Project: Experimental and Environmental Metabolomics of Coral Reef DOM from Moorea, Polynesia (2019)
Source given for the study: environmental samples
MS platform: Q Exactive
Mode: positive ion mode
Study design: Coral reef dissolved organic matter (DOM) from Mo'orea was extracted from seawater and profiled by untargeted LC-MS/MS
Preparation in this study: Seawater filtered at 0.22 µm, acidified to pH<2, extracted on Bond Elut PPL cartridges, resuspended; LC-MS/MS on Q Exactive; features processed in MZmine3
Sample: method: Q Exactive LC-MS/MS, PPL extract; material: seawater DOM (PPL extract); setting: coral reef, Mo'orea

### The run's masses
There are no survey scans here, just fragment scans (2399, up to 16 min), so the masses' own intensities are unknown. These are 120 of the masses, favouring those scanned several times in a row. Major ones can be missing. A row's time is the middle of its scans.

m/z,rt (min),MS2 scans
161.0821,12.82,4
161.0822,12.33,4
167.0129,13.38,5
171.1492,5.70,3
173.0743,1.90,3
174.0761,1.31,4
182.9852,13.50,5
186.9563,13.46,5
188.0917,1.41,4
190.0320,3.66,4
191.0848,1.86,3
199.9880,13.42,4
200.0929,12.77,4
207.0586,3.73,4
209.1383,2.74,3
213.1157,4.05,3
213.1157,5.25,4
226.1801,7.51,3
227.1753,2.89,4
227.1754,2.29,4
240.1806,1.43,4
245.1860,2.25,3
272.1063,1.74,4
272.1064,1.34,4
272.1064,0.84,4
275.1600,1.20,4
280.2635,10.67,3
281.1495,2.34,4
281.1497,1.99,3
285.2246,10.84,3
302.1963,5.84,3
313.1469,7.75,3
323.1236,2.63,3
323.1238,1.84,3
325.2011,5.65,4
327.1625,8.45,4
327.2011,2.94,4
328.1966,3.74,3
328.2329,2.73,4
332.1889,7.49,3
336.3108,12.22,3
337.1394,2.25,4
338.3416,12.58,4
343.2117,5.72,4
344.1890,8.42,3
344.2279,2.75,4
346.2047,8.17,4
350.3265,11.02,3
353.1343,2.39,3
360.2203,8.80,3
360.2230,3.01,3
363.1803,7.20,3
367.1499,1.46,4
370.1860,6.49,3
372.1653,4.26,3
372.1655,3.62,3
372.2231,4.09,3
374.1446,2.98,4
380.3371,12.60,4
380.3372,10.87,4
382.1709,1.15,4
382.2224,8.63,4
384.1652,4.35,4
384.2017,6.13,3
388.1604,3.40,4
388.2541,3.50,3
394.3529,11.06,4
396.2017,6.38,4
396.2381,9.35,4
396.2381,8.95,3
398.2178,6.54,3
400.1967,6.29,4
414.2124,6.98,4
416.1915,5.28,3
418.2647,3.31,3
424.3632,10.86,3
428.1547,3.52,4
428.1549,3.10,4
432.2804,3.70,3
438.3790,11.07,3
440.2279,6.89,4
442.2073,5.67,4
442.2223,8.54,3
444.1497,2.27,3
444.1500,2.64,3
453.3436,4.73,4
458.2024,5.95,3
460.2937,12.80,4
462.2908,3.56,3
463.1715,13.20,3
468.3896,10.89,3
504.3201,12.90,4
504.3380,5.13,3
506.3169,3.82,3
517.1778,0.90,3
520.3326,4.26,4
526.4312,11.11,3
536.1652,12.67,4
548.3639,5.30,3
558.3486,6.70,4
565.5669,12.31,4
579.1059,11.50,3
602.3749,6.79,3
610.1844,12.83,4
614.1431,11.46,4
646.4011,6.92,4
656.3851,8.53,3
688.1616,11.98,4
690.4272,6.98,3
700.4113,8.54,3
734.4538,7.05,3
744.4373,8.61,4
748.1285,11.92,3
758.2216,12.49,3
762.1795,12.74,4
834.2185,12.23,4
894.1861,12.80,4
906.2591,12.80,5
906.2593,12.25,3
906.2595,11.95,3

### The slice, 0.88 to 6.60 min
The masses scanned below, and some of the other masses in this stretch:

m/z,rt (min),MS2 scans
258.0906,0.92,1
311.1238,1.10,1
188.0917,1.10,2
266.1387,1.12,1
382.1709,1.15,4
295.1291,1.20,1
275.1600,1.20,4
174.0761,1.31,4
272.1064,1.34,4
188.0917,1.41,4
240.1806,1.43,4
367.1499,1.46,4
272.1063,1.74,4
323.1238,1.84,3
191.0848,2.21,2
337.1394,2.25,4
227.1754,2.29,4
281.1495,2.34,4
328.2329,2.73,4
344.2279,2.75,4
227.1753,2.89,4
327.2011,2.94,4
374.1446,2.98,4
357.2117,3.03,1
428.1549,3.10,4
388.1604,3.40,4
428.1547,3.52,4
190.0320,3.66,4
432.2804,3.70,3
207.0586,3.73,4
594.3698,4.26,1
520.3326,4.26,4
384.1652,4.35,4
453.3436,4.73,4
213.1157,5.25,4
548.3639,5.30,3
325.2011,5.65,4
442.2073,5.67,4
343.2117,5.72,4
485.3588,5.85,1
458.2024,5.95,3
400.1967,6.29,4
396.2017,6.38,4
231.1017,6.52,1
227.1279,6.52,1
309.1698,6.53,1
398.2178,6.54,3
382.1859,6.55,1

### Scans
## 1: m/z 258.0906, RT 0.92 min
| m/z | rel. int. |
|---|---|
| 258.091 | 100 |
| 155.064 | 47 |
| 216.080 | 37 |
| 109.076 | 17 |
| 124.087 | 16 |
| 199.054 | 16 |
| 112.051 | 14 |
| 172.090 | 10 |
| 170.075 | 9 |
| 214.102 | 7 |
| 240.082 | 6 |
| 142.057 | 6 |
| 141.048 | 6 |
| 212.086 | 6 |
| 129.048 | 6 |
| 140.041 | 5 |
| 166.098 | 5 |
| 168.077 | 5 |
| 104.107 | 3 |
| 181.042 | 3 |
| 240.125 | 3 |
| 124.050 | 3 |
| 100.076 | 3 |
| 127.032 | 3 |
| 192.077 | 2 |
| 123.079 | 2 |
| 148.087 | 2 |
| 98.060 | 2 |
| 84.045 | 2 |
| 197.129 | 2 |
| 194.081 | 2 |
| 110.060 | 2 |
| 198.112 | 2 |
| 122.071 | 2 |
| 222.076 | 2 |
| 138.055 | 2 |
Likely formula C10H15N3O3S ([M+H]+, ion C10H16N3O3S+).
Peak assignments:
- 258.091: C10H16N3O3S+ precursor
- 216.080: C8H14N3O2S+ (C2H2O lost)
- 214.102: C9H16N3OS+ (CO2 lost)
- 212.086: C9H14N3OS+ (CH2O2 lost)
- 199.054: C8H11N2O2S+ (C2H5NO lost)
- 192.077: C9H10N3O2+
- 181.042: C8H9N2OS+ (C2H7NO2 lost)
- 172.090: C7H14N3S+ (C3H2O3 lost)
- 170.075: C7H12N3S+ (C3H4O3 lost)
- 168.077: C7H10N3O2+ (C3H6OS lost)
- 166.098: C8H12N3O+ (C2H4O2S lost)
- 155.064: C7H11N2S+
- 148.087: C8H10N3+
- 141.048: C6H9N2S+
- 140.041: C6H8N2S+•
- 129.048: C5H9N2S+
- 127.032: C5H7N2S+
- 124.087: C6H10N3+
- 124.050: C5H6N3O+
- 112.051: C4H6N3O+
- 109.076: C6H9N2+
- 100.076: C5H10NO+
- 98.060: C5H8NO+
- 84.045: C4H6NO+

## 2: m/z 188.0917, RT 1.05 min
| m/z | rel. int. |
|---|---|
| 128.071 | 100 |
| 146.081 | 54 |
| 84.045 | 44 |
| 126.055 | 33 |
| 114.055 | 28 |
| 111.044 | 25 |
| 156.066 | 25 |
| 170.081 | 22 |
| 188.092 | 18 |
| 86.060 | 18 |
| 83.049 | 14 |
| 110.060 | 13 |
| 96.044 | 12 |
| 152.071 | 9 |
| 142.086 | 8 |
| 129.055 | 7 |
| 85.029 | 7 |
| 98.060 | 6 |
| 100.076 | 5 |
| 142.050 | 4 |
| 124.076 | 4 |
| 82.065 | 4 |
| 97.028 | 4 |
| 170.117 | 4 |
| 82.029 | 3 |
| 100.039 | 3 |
The ion is C8H14NO4+.
Peak assignments:
- 188.092: C8H14NO4+ precursor
- 170.081: C8H12NO3+ (H2O lost)
- 156.066: C7H10NO3+ (CH4O lost)
- 152.071: C8H10NO2+ (2 H2O lost)
- 146.081: C6H12NO3+ (C2H2O lost)
- 142.086: C7H12NO2+ (CH2O2 lost)
- 142.050: C6H8NO3+ (C2H6O lost)
- 129.055: C6H9O3+ (C2H5NO lost)
- 128.071: C6H10NO2+ (C2H4O2 lost)
- 126.055: C6H8NO2+ (C2H6O2 lost)
- 124.076: C7H10NO+ (CH2O2 + H2O lost)
- 114.055: C5H8NO2+ (C3H6O2 lost)
- 111.044: C6H7O2+ (C2H7NO2 lost)
- 110.060: C6H8NO+ (C2H6O3 lost)
- 100.076: C5H10NO+ (C3H4O3 lost)
- 98.060: C5H8NO+ (C3H6O3 lost)
- 96.044: C5H6NO+ (C3H8O3 lost)
- 86.060: C4H8NO+
- 85.029: C4H5O2+
- 84.045: C4H6NO+
- 83.049: C5H7O+

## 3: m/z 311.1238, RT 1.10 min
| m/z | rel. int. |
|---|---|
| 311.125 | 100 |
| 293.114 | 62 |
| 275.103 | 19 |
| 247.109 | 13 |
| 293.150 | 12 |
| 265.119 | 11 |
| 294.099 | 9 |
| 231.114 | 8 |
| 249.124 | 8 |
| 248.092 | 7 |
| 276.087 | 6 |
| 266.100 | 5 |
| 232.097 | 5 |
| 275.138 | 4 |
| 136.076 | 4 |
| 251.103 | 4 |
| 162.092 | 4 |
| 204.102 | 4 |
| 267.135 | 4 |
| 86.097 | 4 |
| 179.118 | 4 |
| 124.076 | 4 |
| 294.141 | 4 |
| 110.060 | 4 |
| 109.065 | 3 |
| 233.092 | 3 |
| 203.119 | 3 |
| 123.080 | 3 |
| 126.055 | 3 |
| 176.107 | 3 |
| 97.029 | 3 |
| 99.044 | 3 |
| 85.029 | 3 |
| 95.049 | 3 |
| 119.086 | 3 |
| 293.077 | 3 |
Likely formula C14H18N2O6 ([M+H]+, ion C14H19N2O6+).
Peak assignments:
- 311.125: C14H19N2O6+ precursor
- 293.114: C14H17N2O5+ (H2O lost)
- 276.087: C14H14NO5+ (H2O + NH3 lost)
- 275.103: C14H15N2O4+ (2 H2O lost)
- 267.135: C13H19N2O4+ (CO2 lost)
- 265.119: C13H17N2O4+ (CH2O2 lost)
- 251.103: C12H15N2O4+ (C2H4O2 lost)
- 249.124: C13H17N2O3+ (CH2O3 lost)
- 248.092: C13H14NO4+ (CH5NO2 lost)
- 233.092: C12H13N2O3+ (C2H6O3 lost)
- 232.097: C13H14NO3+ (CH5NO3 lost)
- 231.114: C13H15N2O2+ (CH4O4 lost)
- 204.102: C12H14NO2+
- 203.119: C12H15N2O+
- 179.118: C10H15N2O+
- 176.107: C11H14NO+
- 162.092: C10H12NO+
- 136.076: C8H10NO+
- 126.055: C6H8NO2+
- 124.076: C7H10NO+
- 123.080: C8H11O+
- 119.086: C9H11+
- 110.060: C6H8NO+
- 109.065: C7H9O+
- 99.044: C5H7O2+
- 97.029: C5H5O2+
- 95.049: C6H7O+
- 86.097: C5H12N+
- 85.029: C4H5O2+

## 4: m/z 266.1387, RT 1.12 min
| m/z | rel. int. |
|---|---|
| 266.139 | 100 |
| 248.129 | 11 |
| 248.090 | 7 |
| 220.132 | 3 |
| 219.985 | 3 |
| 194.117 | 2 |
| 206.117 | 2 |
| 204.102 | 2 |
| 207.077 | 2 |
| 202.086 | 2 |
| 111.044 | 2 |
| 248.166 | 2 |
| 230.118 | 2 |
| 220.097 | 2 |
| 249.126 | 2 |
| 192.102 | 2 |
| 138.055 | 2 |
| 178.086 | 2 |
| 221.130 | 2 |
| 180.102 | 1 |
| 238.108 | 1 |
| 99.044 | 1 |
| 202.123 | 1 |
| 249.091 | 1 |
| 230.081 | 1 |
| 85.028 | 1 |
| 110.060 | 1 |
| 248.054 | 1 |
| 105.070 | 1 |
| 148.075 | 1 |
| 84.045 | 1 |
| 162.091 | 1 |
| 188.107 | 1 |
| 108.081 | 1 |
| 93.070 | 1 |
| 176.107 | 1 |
The ion is C14H20NO4+.
Peak assignments:
- 266.139: C14H20NO4+ precursor
- 248.129: C14H18NO3+ (H2O lost)
- 238.108: C12H16NO4+ (C2H4 lost)
- 230.118: C14H16NO2+ (2 H2O lost)
- 220.097: C12H14NO3+ (C2H6O lost)
- 206.117: C12H16NO2+ (C2H4O2 lost)
- 204.102: C12H14NO2+ (C2H6O2 lost)
- 202.123: C13H16NO+ (CH2O2 + H2O lost)
- 202.086: C12H12NO2+
- 194.117: C11H16NO2+ (C3H4O2 lost)
- 192.102: C11H14NO2+ (C3H6O2 lost)
- 188.107: C12H14NO+ (C2H6O3 lost)
- 180.102: C10H14NO2+ (C4H6O2 lost)
- 178.086: C10H12NO2+ (C4H8O2 lost)
- 176.107: C11H14NO+ (C3H6O3 lost)
- 162.091: C10H12NO+
- 148.075: C9H10NO+
- 138.055: C7H8NO2+
- 111.044: C6H7O2+
- 110.060: C6H8NO+
- 108.081: C7H10N+
- 105.070: C8H9+
- 99.044: C5H7O2+
- 93.070: C7H9+
- 85.028: C4H5O2+
- 84.045: C4H6NO+

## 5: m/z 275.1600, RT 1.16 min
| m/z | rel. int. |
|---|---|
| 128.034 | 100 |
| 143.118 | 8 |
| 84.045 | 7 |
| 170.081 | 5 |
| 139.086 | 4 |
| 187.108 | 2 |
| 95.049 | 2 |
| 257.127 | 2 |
The ion is C12H23N2O5+.
Peak assignments:
- 170.081: C8H12NO3+
- 143.118: C7H15N2O+
- 128.034: C5H6NO3+
- 84.045: C4H6NO+

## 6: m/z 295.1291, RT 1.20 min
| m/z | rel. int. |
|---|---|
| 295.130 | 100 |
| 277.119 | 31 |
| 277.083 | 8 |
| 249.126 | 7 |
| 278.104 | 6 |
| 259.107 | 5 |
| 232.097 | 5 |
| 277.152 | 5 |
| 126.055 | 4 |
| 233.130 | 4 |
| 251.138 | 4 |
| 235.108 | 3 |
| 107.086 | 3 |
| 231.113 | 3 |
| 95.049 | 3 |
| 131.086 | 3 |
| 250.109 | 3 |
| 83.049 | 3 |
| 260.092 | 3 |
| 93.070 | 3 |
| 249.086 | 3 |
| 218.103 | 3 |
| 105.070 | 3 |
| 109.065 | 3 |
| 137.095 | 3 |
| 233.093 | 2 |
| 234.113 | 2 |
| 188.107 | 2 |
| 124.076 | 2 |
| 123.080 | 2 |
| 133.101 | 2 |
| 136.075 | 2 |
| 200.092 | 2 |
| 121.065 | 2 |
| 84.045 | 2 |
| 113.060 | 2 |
The ion is C14H19N2O5+.
Peak assignments:
- 295.130: C14H19N2O5+ precursor
- 277.119: C14H17N2O4+ (H2O lost)
- 260.092: C14H14NO4+ (H2O + NH3 lost)
- 259.107: C14H15N2O3+ (2 H2O lost)
- 235.108: C12H15N2O3+ (C2H4O2 lost)
- 234.113: C13H16NO3+ (CH3NO2 lost)
- 233.093: C12H13N2O3+ (C2H6O2 lost)
- 232.097: C13H14NO3+ (CH5NO2 lost)
- 231.113: C13H15N2O2+ (CH2O2 + H2O lost)
- 218.103: C9H16NO5+ (C5H3N lost)
- 200.092: C9H14NO4+ (C5H5NO lost)
- 188.107: C12H14NO+
- 137.095: C9H13O+
- 136.075: C8H10NO+
- 133.101: C10H13+
- 131.086: C10H11+
- 126.055: C6H8NO2+
- 124.076: C7H10NO+
- 123.080: C8H11O+
- 121.065: C8H9O+
- 113.060: C6H9O2+
- 109.065: C7H9O+
- 107.086: C8H11+
- 105.070: C8H9+
- 95.049: C6H7O+
- 93.070: C7H9+
- 84.045: C4H6NO+
- 83.049: C5H7O+

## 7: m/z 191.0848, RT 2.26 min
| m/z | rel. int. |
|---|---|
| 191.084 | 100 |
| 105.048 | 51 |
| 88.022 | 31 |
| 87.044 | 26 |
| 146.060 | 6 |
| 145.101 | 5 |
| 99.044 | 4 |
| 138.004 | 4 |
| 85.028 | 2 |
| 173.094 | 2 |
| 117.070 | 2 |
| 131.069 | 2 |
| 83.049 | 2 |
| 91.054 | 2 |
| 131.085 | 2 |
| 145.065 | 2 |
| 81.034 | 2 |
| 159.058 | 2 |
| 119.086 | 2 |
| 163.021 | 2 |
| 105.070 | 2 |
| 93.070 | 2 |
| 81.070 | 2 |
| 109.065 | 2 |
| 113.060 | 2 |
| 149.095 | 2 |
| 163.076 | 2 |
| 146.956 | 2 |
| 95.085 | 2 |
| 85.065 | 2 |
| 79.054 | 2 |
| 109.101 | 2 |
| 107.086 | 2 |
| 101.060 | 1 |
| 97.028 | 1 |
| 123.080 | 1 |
Likely formula C7H14N2O2S ([M+H]+, ion C7H15N2O2S+).
Peak assignments:
- 191.084: C7H15N2O2S+ precursor
- 105.048: C3H9N2S+ (C4H6O2 lost)
- 99.044: C5H7O2+ (C2H8N2S lost)
- 91.054: C7H7+
- 88.022: C3H6NS+
- 87.044: C4H7O2+
- 85.028: C4H5O2+
- 83.049: C5H7O+

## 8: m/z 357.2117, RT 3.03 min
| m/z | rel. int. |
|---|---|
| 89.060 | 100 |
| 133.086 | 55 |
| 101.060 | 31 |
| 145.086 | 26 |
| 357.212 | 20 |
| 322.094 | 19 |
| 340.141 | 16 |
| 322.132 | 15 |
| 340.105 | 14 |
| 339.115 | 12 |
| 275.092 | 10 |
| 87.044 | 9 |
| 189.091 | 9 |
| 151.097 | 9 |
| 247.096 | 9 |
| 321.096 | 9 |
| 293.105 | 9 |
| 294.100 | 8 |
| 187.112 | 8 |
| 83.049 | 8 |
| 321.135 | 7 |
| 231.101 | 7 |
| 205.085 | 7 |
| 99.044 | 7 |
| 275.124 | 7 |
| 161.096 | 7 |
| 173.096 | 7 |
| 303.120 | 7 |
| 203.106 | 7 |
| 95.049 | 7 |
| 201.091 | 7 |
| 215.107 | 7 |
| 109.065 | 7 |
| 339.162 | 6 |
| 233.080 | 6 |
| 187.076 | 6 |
Likely formula C15H32O9 ([M+H]+, ion C15H33O9+).
Peak assignments:
- 357.212: C15H33O9+ precursor
- 189.091: C12H13O2+
- 187.112: C13H15O+
- 187.076: C12H11O2+
- 173.096: C12H13O+
- 161.096: C11H13O+
- 151.097: C6H15O4+
- 145.086: C7H13O3+
- 133.086: C6H13O3+
- 109.065: C7H9O+
- 101.060: C5H9O2+
- 99.044: C5H7O2+
- 95.049: C6H7O+
- 89.060: C4H9O2+
- 87.044: C4H7O2+
- 83.049: C5H7O+

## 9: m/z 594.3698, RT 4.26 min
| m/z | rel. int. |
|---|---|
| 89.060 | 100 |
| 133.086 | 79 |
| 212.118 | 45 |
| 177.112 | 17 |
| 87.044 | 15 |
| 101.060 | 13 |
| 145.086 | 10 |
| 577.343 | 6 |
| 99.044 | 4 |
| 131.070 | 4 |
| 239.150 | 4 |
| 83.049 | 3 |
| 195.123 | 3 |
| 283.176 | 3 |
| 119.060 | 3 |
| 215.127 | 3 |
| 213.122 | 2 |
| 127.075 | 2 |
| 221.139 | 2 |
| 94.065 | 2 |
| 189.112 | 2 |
Likely formula C25H52O14 ([M+NH4]+, ion C25H56NO14+).
Peak assignments:
- 577.343: C25H53O14+ (NH3 lost)
- 177.112: C8H17O4+
- 145.086: C7H13O3+
- 133.086: C6H13O3+
- 101.060: C5H9O2+
- 99.044: C5H7O2+
- 89.060: C4H9O2+
- 87.044: C4H7O2+
Ranked candidates for C25H52O14 [M+NH4]+:
- 0.07 OCCOCCOCCOCCOCCOCCOCC(O)COCCOCCOCCOCCOCCO (in silico)
- 0.05 OCCOCCOCCOCCOCCOCCOCCOCCOCCOCCOCCOCC(O)CO (in silico)
- 0.04 COC(O)COCCOCCOCCOCCOCCOCCOCCOCCOCCOCCOCCO
- 0.03 OCCOCCOCCOCCOCCOCCOCCOCC(O)COCCOCCOCCOCCO (in silico)
- 0.81 other

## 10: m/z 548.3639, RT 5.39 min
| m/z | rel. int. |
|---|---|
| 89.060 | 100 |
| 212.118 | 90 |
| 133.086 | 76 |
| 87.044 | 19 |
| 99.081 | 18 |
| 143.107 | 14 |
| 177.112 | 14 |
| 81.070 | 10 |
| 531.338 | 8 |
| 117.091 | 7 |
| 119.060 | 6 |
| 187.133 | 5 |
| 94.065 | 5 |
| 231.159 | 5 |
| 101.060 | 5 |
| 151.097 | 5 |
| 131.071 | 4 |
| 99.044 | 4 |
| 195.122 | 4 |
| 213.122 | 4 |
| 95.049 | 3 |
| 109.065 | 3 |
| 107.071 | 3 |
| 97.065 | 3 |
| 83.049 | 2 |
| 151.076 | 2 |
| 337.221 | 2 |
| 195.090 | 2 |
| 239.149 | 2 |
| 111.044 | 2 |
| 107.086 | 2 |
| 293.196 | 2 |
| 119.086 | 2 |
Likely formula C24H50O12 ([M+NH4]+, ion C24H54NO12+).
Peak assignments:
- 531.338: C24H51O12+ (NH3 lost)
- 231.159: C12H23O4+
- 187.133: C10H19O3+
- 177.112: C8H17O4+
- 151.097: C6H15O4+
- 143.107: C8H15O2+
- 133.086: C6H13O3+
- 131.071: C6H11O3+
- 117.091: C6H13O2+
- 101.060: C5H9O2+
- 99.081: C6H11O+
- 99.044: C5H7O2+
- 89.060: C4H9O2+
- 87.044: C4H7O2+
- 81.070: C6H9+
Ranked candidates for C24H50O12 [M+NH4]+:
- 0.11 CCC(COCCOCCOCCO)(COCCOCCOCCO)COCCOCCOCCO
- 0.05 CCC(O)COCCOCCOCCOCCOCCOCCOCCOCCOCCOCCO
- 0.04 OCCOCCOCCOCCOCCOCCCCC(O)COCCOCCOCCOCCO (in silico)
- 0.03 OCCOCCOCCOCCOCCOCCCCOCCOCCOCCOCCOCCO (in silico)
- 0.77 other

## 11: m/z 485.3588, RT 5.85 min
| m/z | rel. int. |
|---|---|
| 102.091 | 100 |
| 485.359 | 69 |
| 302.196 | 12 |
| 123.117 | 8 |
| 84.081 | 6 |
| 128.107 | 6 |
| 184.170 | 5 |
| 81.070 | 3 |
[M+H]+ of C26H48N2O6; a weak lead is CC1(C)CC(OC(=O)CCC(=O)OC2CC(C)(C)N(CCO)C(C)(C)C2)CC(C)(C)N1CCO or something close to it.
Peak assignments:
- 485.359: C26H49N2O6+ precursor
- 302.196: C15H28NO5+
- 184.170: C11H22NO+
- 128.107: C7H14NO+
- 123.117: C9H15+
- 102.091: C5H12NO+
- 84.081: C5H10N+
Ranked candidates for C26H48N2O6 [M+H]+:
- 0.42 CC1(C)CC(OC(=O)CCC(=O)OC2CC(C)(C)N(CCO)C(C)(C)C2)CC(C)(C)N1CCO
- 0.04 CCON1C(C)(C)CC(OC(=O)CCC(=O)OC2CC(C)(C)N(OCC)C(C)(C)C2)CC1(C)C
- 0.54 other

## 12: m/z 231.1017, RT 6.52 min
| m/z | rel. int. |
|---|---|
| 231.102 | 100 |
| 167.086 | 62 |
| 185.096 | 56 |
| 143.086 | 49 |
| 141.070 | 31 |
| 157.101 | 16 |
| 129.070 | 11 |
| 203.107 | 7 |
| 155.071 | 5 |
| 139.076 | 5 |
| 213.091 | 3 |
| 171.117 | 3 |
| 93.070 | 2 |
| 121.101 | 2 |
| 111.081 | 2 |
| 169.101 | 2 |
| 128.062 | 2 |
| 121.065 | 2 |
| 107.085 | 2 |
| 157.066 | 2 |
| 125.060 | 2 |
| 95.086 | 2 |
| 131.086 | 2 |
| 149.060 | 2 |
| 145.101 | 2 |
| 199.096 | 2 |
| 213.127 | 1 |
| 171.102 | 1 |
The ion is C14H15O3+.
Peak assignments:
- 231.102: C14H15O3+ precursor
- 213.091: C14H13O2+ (H2O lost)
- 203.107: C13H15O2+ (CO lost)
- 185.096: C13H13O+ (CH2O2 lost)
- 167.086: C13H11+ (CH2O2 + H2O lost)
- 157.101: C12H13+ (C2H2O3 lost)
- 155.071: C8H11O3+ (C6H4 lost)
- 143.086: C11H11+ (C3H4O3 lost)
- 141.070: C11H9+ (C3H6O3 lost)
- 139.076: C8H11O2+ (C6H4O lost)
- 129.070: C10H9+

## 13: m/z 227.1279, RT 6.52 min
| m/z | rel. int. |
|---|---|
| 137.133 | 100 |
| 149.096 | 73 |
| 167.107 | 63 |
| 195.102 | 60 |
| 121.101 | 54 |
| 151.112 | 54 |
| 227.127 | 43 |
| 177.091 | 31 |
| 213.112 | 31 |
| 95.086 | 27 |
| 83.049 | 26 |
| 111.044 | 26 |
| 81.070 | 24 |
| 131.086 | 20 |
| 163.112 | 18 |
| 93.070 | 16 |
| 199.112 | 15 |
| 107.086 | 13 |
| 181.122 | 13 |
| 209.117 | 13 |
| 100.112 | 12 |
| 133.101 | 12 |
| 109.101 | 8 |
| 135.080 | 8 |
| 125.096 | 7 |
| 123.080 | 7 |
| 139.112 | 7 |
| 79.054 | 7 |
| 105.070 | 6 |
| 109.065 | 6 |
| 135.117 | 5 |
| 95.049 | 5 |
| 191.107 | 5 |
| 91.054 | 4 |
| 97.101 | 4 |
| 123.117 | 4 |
Likely formula C12H18O4 ([M+H]+, ion C12H19O4+).
Peak assignments:
- 227.127: C12H19O4+ precursor
- 213.112: C11H17O4+ (CH2 lost)
- 209.117: C12H17O3+ (H2O lost)
- 195.102: C11H15O3+ (CH4O lost)
- 191.107: C12H15O2+ (2 H2O lost)
- 181.122: C11H17O2+ (CH2O2 lost)
- 177.091: C11H13O2+
- 167.107: C10H15O2+ (C2H4O2 lost)
- 163.112: C11H15O+ (CH2O2 + H2O lost)
- 151.112: C10H15O+ (C2H4O3 lost)
- 149.096: C10H13O+ (C2H6O3 lost)
- 139.112: C9H15O+ (C3H4O3 lost)
- 137.133: C10H17+ (C2H2O4 lost)
- 135.117: C10H15+ (C2H4O4 lost)
- 135.080: C9H11O+ (C3H8O3 lost)
- 133.101: C10H13+ (C2H6O4 lost)
- 131.086: C10H11+
- 125.096: C8H13O+
- 123.117: C9H15+
- 123.080: C8H11O+
- 121.101: C9H13+
- 111.044: C6H7O2+
- 109.101: C8H13+
- 109.065: C7H9O+
- 107.086: C8H11+
- 105.070: C8H9+
- 97.101: C7H13+
- 95.086: C7H11+
- 95.049: C6H7O+
- 93.070: C7H9+
- 91.054: C7H7+
- 83.049: C5H7O+
- 81.070: C6H9+
- 79.054: C6H7+

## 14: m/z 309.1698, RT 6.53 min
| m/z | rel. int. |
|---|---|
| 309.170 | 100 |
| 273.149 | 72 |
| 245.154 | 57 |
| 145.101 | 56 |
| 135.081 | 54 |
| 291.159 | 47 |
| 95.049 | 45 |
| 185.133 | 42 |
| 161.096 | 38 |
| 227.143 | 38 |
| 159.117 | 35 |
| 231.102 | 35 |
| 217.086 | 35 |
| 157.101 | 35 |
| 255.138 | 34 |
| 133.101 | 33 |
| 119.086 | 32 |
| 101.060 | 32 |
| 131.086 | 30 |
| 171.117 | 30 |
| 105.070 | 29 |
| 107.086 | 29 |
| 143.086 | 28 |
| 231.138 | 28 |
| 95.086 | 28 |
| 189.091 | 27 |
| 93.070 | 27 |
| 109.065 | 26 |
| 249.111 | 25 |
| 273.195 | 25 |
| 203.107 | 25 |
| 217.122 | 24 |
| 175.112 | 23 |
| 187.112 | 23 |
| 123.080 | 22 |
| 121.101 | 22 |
Likely formula C17H24O5 ([M+H]+, ion C17H25O5+).
Peak assignments:
- 309.170: C17H25O5+ precursor
- 291.159: C17H23O4+ (H2O lost)
- 273.149: C17H21O3+ (2 H2O lost)
- 255.138: C17H19O2+ (3 H2O lost)
- 245.154: C16H21O2+ (CH2O2 + H2O lost)
- 231.138: C15H19O2+ (C2H6O3 lost)
- 231.102: C14H15O3+
- 227.143: C16H19O+
- 217.122: C14H17O2+ (C3H8O3 lost)
- 203.107: C13H15O2+
- 189.091: C12H13O2+
- 187.112: C13H15O+
- 185.133: C14H17+
- 175.112: C12H15O+
- 171.117: C13H15+
- 161.096: C11H13O+
- 159.117: C12H15+
- 157.101: C12H13+
- 145.101: C11H13+
- 143.086: C11H11+
- 135.081: C9H11O+
- 133.101: C10H13+
- 131.086: C10H11+
- 123.080: C8H11O+
- 121.101: C9H13+
- 119.086: C9H11+
- 109.065: C7H9O+
- 107.086: C8H11+
- 105.070: C8H9+
- 101.060: C5H9O2+
- 95.086: C7H11+
- 95.049: C6H7O+
- 93.070: C7H9+

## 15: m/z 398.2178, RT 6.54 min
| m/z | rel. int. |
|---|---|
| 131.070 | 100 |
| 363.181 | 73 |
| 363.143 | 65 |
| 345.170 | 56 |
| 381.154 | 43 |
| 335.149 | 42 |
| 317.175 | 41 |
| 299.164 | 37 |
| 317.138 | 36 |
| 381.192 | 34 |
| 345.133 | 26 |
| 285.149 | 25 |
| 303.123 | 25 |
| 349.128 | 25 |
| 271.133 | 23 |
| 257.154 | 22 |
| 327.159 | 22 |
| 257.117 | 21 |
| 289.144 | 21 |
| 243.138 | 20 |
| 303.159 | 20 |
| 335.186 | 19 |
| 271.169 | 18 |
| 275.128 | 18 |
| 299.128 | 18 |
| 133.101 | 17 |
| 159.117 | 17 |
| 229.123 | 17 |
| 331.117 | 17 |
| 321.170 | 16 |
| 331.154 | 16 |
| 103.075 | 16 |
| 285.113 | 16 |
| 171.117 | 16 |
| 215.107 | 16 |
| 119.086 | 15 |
Likely formula C20H28O7 ([M+NH4]+, ion C20H32NO7+).
Peak assignments:
- 381.192: C20H29O7+ (NH3 lost)
- 363.181: C20H27O6+ (H2O + NH3 lost)
- 345.170: C20H25O5+ (2 H2O + NH3 lost)
- 335.186: C19H27O5+ (CH5NO2 lost)
- 335.149: C18H23O6+
- 331.154: C19H23O5+
- 327.159: C20H23O4+
- 321.170: C18H25O5+ (C2H7NO2 lost)
- 317.175: C19H25O4+
- 317.138: C18H21O5+
- 303.159: C18H23O4+
- 303.123: C17H19O5+
- 299.164: C19H23O3+
- 299.128: C18H19O4+
- 289.144: C17H21O4+
- 285.149: C18H21O3+
- 285.113: C17H17O4+
- 271.169: C18H23O2+
- 271.133: C17H19O3+
- 257.154: C17H21O2+
- 215.107: C14H15O2+
- 171.117: C13H15+
- 159.117: C12H15+
- 133.101: C10H13+
- 131.070: C6H11O3+
- 119.086: C9H11+
- 103.075: C5H11O2+

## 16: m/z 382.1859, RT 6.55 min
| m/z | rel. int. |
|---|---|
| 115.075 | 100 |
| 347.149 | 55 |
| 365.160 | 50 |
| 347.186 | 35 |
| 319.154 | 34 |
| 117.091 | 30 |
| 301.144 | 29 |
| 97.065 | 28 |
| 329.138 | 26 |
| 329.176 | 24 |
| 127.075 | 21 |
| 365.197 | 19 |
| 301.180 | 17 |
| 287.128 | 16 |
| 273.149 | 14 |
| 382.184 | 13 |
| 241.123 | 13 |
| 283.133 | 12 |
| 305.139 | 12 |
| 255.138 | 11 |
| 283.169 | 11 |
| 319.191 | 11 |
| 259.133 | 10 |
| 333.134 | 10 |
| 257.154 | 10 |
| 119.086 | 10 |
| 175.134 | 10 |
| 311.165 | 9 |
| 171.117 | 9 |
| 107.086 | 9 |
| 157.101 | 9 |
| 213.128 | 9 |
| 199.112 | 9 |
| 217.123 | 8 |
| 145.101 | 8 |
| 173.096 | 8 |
Likely formula C19H24O7 ([M+NH4]+, ion C19H28NO7+).
Peak assignments:
- 382.184: C19H28NO7+ precursor
- 365.160: C19H25O7+ (NH3 lost)
- 347.149: C19H23O6+ (H2O + NH3 lost)
- 333.134: C18H21O6+
- 329.138: C19H21O5+ (2 H2O + NH3 lost)
- 319.154: C18H23O5+ (CH5NO2 lost)
- 305.139: C17H21O5+ (C2H7NO2 lost)
- 301.144: C18H21O4+
- 287.128: C17H19O4+
- 283.133: C18H19O3+
- 273.149: C17H21O3+
- 259.133: C16H19O3+
- 257.154: C17H21O2+
- 255.138: C17H19O2+
- 241.123: C16H17O2+
- 217.123: C14H17O2+
- 213.128: C15H17O+
- 199.112: C14H15O+
- 175.134: C9H19O3+
- 173.096: C12H13O+
- 171.117: C13H15+
- 157.101: C12H13+
- 145.101: C11H13+
- 127.075: C7H11O2+
- 119.086: C9H11+
- 117.091: C6H13O2+
- 115.075: C6H11O2+
- 107.086: C8H11+
- 97.065: C6H9O+

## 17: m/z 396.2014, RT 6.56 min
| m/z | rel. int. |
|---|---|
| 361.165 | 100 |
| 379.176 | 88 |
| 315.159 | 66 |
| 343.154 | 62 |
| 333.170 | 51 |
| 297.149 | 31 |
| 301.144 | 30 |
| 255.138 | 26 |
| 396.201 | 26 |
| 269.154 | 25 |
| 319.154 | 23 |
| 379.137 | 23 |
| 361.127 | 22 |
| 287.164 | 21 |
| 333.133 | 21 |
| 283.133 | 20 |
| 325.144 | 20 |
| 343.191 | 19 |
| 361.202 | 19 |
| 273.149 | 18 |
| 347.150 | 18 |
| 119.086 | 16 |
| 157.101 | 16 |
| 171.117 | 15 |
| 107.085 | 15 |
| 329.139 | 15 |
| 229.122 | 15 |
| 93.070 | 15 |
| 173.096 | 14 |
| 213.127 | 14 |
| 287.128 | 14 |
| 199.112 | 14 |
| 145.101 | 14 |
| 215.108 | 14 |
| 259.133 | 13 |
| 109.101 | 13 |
Likely formula C20H26O7 ([M+NH4]+, ion C20H30NO7+).
Peak assignments:
- 396.201: C20H30NO7+ precursor
- 379.176: C20H27O7+ (NH3 lost)
- 361.165: C20H25O6+ (H2O + NH3 lost)
- 343.154: C20H23O5+ (2 H2O + NH3 lost)
- 333.170: C19H25O5+ (CH5NO2 lost)
- 333.133: C18H21O6+
- 329.139: C19H21O5+
- 325.144: C20H21O4+
- 319.154: C18H23O5+ (C2H7NO2 lost)
- 315.159: C19H23O4+
- 301.144: C18H21O4+
- 297.149: C19H21O3+
- 287.164: C18H23O3+
- 287.128: C17H19O4+
- 283.133: C18H19O3+
- 273.149: C17H21O3+
- 269.154: C18H21O2+
- 259.133: C16H19O3+
- 255.138: C17H19O2+
- 229.122: C15H17O2+
- 213.127: C15H17O+
- 199.112: C14H15O+
- 173.096: C12H13O+
- 171.117: C13H15+
- 157.101: C12H13+
- 145.101: C11H13+
- 119.086: C9H11+
- 109.101: C8H13+
- 107.085: C8H11+
- 93.070: C7H9+

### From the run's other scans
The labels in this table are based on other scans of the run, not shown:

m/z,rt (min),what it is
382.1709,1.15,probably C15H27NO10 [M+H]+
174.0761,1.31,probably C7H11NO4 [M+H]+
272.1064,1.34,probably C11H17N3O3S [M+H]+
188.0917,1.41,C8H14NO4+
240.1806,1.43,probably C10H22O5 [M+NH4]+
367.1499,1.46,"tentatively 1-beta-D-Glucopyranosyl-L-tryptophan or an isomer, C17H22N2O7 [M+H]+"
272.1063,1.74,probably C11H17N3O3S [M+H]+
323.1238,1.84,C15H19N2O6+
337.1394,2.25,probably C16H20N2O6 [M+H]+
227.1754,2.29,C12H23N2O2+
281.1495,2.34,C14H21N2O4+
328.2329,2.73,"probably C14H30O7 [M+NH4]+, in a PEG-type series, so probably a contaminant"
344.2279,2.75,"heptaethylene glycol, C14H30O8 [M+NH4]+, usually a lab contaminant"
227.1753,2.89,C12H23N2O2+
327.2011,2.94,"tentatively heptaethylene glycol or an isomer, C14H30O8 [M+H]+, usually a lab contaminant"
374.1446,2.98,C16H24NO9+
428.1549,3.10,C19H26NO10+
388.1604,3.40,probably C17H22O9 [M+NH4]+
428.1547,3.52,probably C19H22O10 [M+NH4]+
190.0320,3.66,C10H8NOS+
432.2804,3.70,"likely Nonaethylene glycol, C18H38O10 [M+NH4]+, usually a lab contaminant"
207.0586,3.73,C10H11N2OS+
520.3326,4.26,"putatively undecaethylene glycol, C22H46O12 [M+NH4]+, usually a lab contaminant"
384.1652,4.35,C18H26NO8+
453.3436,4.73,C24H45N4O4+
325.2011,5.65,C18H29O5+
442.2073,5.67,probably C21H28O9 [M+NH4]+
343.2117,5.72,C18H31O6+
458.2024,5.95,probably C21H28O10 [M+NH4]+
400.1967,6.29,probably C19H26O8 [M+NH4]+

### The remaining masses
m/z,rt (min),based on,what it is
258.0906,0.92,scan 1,probably C10H15N3O3S [M+H]+
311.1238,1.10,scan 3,probably C14H18N2O6 [M+H]+
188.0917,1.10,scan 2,C8H14NO4+
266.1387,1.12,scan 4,C14H20NO4+
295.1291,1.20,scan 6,C14H19N2O5+
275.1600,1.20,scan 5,C12H23N2O5+
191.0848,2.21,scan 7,probably C7H14N2O2S [M+H]+
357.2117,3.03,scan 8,probably C15H32O9 [M+H]+
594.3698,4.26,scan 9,"probably C25H52O14 [M+NH4]+, in a PEG-type series, so probably a contaminant"
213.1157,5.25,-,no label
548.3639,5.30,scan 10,"probably C24H50O12 [M+NH4]+, in a PEG-type series, so probably a contaminant"
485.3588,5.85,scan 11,"tentatively CC1(C)CC(OC(=O)CCC(=O)OC2CC(C)(C)N(CCO)C(C)(C)C2)CC(C)(C)N1CCO or an isomer, C26H48N2O6 [M+H]+, usually a lab contaminant"
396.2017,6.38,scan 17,probably C20H26O7 [M+NH4]+
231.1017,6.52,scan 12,C14H15O3+
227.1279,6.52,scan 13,probably C12H18O4 [M+H]+
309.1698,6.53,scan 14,probably C17H24O5 [M+H]+
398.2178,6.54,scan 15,probably C20H28O7 [M+NH4]+
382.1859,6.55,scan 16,probably C19H24O7 [M+NH4]+